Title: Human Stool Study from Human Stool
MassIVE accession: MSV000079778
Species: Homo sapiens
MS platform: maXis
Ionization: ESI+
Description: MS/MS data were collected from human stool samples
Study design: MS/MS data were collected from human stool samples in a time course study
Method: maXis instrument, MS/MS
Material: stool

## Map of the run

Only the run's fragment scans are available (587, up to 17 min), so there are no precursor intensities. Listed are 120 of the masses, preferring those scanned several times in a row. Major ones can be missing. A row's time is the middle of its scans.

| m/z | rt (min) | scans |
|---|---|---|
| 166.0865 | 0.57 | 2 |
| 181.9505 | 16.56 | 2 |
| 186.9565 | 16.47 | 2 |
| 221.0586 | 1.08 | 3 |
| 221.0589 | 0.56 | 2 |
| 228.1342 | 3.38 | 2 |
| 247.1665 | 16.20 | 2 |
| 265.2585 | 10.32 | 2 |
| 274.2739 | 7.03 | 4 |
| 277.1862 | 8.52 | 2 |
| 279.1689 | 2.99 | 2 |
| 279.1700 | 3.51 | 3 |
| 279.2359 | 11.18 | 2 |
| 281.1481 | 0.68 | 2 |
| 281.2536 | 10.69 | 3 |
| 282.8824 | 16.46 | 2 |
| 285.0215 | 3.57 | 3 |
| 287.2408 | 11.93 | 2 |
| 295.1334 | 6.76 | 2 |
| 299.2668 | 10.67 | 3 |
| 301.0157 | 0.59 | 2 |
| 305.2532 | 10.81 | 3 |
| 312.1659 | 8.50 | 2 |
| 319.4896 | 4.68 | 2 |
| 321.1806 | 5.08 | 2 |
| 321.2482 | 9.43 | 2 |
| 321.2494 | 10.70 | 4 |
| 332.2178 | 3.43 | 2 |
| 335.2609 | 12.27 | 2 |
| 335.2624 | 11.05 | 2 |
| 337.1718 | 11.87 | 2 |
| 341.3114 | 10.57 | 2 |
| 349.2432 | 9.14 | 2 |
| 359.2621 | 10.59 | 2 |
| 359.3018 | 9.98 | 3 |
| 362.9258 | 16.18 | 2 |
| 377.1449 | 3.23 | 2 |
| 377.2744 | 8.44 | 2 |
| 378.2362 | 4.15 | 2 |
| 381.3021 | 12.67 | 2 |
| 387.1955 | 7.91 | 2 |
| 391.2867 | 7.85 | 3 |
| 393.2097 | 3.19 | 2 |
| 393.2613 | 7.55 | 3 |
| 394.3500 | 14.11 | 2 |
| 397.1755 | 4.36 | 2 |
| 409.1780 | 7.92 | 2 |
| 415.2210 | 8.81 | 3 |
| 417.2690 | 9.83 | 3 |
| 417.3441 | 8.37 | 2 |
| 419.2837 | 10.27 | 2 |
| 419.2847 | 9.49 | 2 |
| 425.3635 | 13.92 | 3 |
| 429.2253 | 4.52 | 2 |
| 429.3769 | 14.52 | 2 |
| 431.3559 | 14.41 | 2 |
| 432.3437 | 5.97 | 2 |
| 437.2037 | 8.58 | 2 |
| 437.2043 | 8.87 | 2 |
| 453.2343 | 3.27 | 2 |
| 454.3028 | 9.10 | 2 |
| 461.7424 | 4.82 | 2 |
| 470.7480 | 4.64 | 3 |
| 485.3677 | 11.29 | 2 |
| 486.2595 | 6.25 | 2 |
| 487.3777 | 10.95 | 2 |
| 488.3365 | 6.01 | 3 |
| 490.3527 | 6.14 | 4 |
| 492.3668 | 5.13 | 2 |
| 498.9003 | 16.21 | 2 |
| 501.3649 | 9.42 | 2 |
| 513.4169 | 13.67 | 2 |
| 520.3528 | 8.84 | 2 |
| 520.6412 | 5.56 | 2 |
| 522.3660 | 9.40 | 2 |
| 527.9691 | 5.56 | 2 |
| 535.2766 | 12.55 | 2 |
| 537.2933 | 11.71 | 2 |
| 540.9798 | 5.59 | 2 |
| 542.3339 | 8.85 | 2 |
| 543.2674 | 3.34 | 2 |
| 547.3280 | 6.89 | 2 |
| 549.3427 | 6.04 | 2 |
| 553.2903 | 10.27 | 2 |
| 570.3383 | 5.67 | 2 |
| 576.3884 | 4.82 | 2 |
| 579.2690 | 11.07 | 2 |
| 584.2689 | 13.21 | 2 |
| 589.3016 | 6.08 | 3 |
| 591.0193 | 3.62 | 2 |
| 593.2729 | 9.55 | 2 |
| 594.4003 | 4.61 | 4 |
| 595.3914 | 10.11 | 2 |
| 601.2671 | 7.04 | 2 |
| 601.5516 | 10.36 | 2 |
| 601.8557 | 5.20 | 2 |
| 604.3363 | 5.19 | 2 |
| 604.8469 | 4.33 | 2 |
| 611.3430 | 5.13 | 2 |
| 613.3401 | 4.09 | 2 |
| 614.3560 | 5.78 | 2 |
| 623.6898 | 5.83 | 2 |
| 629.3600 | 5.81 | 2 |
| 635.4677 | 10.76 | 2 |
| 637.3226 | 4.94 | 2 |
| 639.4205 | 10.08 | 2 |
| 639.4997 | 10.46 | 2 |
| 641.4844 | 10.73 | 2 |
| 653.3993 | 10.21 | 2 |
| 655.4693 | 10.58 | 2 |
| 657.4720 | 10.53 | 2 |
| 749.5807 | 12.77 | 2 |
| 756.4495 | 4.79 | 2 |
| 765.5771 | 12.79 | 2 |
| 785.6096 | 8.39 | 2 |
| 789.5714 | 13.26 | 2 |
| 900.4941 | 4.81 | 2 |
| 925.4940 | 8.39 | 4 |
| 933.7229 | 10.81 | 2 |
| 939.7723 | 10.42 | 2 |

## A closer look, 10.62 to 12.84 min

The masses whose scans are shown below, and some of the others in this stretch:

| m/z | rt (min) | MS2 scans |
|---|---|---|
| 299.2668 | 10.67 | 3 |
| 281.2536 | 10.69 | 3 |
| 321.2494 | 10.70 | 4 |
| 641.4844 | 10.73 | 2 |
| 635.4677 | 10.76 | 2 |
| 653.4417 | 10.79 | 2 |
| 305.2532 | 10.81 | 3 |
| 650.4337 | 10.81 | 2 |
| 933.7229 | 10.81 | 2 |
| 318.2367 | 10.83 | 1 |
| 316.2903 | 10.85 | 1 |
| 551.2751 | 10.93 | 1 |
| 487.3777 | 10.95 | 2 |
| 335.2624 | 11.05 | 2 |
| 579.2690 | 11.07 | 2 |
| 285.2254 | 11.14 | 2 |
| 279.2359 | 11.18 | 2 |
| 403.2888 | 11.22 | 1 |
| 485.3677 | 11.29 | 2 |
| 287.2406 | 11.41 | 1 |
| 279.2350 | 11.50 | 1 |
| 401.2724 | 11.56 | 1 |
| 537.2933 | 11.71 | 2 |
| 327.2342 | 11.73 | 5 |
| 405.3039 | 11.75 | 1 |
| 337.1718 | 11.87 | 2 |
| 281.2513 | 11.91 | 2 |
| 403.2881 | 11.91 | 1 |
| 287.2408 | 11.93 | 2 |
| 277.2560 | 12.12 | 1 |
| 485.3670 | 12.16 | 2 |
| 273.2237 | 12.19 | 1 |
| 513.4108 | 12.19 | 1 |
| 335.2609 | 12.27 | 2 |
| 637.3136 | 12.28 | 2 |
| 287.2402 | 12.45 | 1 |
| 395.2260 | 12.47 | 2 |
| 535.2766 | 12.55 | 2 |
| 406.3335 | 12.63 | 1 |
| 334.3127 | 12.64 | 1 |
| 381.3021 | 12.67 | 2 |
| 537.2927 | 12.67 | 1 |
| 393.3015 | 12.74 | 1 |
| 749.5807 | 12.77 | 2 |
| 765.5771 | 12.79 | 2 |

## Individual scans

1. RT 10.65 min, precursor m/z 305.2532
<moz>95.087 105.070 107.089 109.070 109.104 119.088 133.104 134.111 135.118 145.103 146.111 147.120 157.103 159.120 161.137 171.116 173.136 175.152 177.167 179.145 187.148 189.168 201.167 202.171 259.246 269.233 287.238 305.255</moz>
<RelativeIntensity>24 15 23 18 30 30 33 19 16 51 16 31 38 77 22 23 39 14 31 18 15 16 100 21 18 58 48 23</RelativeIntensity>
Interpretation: Neutral losses: 2 H2O to 269.233, CH2O2 to 259.246. By mass alone: 95.087 C7H11+.

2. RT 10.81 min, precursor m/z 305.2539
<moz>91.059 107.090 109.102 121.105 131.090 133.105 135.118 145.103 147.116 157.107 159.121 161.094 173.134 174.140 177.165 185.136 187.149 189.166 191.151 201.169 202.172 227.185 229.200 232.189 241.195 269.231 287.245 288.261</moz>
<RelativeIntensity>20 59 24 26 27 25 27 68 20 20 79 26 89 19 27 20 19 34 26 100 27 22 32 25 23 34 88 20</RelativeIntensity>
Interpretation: Neutral losses: H2O to 287.245, 2 H2O to 269.231. Candidate ion formulas, none certain: C14H33N4O3+ 0.46.

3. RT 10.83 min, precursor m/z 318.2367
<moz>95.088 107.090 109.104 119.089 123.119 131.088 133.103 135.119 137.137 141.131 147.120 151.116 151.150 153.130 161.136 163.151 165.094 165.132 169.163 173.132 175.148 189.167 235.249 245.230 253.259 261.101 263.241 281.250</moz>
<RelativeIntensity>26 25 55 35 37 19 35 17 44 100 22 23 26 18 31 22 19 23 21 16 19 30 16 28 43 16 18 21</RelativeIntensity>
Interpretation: No confident match or formula.

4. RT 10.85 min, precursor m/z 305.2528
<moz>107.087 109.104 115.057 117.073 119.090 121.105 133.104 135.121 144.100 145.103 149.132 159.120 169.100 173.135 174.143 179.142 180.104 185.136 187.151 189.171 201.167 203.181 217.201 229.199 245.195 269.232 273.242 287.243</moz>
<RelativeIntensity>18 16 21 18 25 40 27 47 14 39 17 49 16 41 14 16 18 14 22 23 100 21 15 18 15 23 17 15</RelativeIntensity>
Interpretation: Neutral losses: H2O to 287.243, 2 H2O to 269.232. By mass alone: 107.087 C8H11+.

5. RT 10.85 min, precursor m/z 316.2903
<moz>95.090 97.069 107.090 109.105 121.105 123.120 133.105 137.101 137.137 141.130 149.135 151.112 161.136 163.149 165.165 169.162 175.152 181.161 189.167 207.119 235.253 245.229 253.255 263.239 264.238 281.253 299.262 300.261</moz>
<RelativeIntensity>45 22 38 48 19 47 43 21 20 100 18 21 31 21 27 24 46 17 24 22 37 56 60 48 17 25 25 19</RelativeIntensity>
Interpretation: Neutral losses: NH3 to 299.262, H2O + NH3 to 281.253.

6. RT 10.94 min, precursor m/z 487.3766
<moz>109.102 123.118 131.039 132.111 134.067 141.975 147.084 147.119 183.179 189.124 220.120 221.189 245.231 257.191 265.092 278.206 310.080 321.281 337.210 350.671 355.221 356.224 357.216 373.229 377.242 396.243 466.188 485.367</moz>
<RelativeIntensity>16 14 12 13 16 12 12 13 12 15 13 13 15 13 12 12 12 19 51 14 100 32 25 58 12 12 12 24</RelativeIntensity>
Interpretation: By mass alone: 123.118 C9H15+, 109.102 C8H13+.

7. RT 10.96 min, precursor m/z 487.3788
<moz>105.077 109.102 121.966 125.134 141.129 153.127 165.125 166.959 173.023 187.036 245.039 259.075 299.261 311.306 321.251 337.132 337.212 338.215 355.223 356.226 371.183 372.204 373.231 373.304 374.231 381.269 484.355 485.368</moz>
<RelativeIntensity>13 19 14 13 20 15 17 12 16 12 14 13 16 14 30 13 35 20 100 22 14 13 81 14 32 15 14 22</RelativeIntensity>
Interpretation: By mass alone: 141.129 C9H17O+, 125.134 C9H17+, 109.102 C8H13+.

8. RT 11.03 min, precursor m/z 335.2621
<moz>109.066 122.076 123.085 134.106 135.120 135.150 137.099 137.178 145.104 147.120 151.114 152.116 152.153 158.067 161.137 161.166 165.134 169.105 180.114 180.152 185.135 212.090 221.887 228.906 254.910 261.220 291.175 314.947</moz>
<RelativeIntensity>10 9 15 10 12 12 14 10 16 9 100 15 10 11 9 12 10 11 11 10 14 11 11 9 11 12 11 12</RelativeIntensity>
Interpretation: Best ion formula, uncertain: C21H35O3+. A better scan would help confirm this. Some main peaks are unassigned, so the spectrum may be mixed.

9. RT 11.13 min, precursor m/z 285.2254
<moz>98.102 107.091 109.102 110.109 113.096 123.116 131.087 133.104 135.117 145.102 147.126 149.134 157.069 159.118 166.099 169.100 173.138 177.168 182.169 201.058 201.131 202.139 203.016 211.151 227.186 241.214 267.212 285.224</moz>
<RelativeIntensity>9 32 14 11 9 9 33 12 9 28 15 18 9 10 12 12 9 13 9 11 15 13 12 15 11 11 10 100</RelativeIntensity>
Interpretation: By mass alone: 149.134 C11H17+, 147.126 C5H15N4O+, 109.102 C8H13+. Candidate ion formulas, none certain: C14H29N4O2+ 0.35.

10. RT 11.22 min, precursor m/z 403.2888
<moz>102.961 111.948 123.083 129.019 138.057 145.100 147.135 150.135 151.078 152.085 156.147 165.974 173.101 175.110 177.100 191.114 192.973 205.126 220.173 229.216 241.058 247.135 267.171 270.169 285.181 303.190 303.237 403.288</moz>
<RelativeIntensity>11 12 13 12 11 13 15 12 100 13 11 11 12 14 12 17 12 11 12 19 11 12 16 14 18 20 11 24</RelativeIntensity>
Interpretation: Best ion formula, uncertain: C25H39O4+. A better scan would help confirm this. Some main peaks are unassigned, so the spectrum may be mixed.

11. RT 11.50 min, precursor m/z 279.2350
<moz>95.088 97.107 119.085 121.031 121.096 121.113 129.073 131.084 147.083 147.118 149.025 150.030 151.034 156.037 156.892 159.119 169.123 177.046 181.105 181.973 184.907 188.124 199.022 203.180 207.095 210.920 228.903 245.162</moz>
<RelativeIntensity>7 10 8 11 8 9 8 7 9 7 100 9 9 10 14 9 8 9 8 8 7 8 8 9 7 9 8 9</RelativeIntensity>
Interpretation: Best ion formula, uncertain: C18H31O2+. A better scan would help confirm this. Some main peaks are unassigned, so the spectrum may be mixed.

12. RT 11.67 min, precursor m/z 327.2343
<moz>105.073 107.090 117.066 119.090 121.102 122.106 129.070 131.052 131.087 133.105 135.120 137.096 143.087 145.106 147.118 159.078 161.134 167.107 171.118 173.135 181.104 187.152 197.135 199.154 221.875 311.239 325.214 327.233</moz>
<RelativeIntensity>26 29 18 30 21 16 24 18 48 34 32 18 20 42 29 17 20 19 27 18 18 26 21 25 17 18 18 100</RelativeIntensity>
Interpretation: Best ion formula, uncertain: C22H31O2+. Some main peaks are unassigned, so the spectrum may be mixed.

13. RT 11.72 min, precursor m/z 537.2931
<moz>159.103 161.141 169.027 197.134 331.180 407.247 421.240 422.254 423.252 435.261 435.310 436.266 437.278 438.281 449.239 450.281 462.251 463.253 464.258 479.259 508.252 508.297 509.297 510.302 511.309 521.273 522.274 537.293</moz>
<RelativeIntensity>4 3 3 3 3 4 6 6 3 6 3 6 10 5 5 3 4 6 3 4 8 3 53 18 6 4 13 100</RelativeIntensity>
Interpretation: Neutral losses: CO to 509.297. By mass alone: 161.141 C6H17N4O+.

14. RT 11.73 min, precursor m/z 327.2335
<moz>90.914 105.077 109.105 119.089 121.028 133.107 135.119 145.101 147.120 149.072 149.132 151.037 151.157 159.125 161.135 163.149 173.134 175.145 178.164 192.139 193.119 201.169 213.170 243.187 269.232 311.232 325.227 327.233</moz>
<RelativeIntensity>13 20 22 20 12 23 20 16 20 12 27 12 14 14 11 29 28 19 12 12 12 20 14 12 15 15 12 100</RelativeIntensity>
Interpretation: Best ion formula, uncertain: C22H31O2+. Some main peaks are unassigned, so the spectrum may be mixed.

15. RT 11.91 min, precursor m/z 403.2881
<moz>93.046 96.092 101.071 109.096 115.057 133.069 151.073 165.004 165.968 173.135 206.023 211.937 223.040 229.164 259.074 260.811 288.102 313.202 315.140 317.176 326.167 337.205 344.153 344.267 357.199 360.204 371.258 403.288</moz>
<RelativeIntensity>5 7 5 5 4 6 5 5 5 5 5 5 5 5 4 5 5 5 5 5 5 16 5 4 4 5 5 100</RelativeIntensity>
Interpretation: Best ion formula, uncertain: C25H39O4+. A better scan would help confirm this.

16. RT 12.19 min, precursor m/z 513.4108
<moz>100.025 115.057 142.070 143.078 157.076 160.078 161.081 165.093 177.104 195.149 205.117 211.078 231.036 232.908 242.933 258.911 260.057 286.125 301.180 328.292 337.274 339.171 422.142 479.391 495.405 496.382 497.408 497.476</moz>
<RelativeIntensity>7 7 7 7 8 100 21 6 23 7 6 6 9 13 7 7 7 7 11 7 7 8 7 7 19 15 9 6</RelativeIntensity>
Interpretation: Best ion formula, uncertain: C32H53N2O3+. A better scan would help confirm this. Some main peaks are unassigned, so the spectrum may be mixed.

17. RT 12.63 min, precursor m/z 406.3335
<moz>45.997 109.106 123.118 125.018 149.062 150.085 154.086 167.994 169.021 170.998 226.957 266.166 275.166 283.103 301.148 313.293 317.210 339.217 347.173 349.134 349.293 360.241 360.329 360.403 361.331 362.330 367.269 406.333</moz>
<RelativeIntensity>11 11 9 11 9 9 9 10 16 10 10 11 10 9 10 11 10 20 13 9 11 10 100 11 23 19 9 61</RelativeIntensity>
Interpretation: Neutral losses: CH2O2 to 360.329. By mass alone: 123.118 C9H15+.

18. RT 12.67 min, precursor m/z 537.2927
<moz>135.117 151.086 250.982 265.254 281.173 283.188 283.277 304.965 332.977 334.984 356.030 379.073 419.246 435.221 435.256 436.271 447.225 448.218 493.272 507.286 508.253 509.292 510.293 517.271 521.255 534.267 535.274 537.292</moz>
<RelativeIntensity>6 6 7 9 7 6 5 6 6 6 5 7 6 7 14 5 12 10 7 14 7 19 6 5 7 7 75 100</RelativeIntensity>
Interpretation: Neutral losses: CH2O to 507.286. By mass alone: 135.117 C10H15+. Candidate ion formulas, none certain: C25H45O12+ 0.22.

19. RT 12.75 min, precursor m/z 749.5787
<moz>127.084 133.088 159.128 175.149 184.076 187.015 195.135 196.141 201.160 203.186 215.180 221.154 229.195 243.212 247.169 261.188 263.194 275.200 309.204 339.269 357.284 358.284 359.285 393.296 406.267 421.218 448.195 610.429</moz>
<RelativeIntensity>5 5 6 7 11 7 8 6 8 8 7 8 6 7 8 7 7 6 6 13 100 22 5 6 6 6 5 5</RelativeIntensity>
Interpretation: Best ion formula, uncertain: C48H77O6+. A better scan would help confirm this. Some main peaks are unassigned, so the spectrum may be mixed.

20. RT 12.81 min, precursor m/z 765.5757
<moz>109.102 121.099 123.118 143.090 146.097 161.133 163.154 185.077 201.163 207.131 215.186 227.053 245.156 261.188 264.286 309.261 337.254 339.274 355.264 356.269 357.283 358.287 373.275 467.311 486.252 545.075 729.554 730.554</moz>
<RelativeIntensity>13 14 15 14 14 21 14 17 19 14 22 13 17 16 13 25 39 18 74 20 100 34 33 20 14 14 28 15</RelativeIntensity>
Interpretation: Neutral losses: 2 H2O to 729.554. By mass alone: 163.154 C6H19N4O+, 123.118 C9H15+, 109.102 C8H13+.

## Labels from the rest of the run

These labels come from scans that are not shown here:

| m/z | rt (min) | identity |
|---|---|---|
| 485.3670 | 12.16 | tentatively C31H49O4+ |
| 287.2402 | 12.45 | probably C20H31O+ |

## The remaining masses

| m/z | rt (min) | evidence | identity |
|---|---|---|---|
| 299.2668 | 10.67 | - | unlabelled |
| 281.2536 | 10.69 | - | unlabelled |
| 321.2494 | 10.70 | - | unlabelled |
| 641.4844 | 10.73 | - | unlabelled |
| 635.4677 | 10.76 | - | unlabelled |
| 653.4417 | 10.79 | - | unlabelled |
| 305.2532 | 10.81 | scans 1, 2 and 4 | unlabelled |
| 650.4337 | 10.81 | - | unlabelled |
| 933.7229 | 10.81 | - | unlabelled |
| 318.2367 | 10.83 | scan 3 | unlabelled |
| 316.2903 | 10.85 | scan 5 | unlabelled |
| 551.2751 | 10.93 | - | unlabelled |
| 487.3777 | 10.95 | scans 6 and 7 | unlabelled |
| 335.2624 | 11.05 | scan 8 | tentatively C21H35O3+ (the spectrum may be mixed) |
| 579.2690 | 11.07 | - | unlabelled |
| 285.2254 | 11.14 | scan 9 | unlabelled |
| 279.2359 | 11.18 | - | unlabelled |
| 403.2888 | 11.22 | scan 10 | tentatively C25H39O4+ (the spectrum may be mixed) |
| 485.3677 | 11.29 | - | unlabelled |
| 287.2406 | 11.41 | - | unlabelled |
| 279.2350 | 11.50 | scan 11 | tentatively C18H31O2+ (the spectrum may be mixed) |
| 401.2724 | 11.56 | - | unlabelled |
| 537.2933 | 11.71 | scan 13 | unlabelled |
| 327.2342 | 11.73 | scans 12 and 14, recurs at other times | tentatively C22H31O2+ (the spectrum may be mixed) (perhaps background, or a peak's tail) |
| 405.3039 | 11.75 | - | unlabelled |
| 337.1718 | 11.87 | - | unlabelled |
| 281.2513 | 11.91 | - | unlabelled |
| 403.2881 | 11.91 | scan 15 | tentatively C25H39O4+ |
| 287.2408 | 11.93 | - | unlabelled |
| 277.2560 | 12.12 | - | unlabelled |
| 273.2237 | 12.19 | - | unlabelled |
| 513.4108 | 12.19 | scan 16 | tentatively C32H53N2O3+ (the spectrum may be mixed) |
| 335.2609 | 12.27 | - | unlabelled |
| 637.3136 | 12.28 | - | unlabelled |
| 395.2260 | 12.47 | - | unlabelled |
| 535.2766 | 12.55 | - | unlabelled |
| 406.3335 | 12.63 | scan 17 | unlabelled |
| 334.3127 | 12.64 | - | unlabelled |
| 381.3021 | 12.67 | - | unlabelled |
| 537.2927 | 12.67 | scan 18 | unlabelled |
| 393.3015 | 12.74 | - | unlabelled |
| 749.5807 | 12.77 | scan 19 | tentatively C48H77O6+ (the spectrum may be mixed) |
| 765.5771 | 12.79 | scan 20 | unlabelled |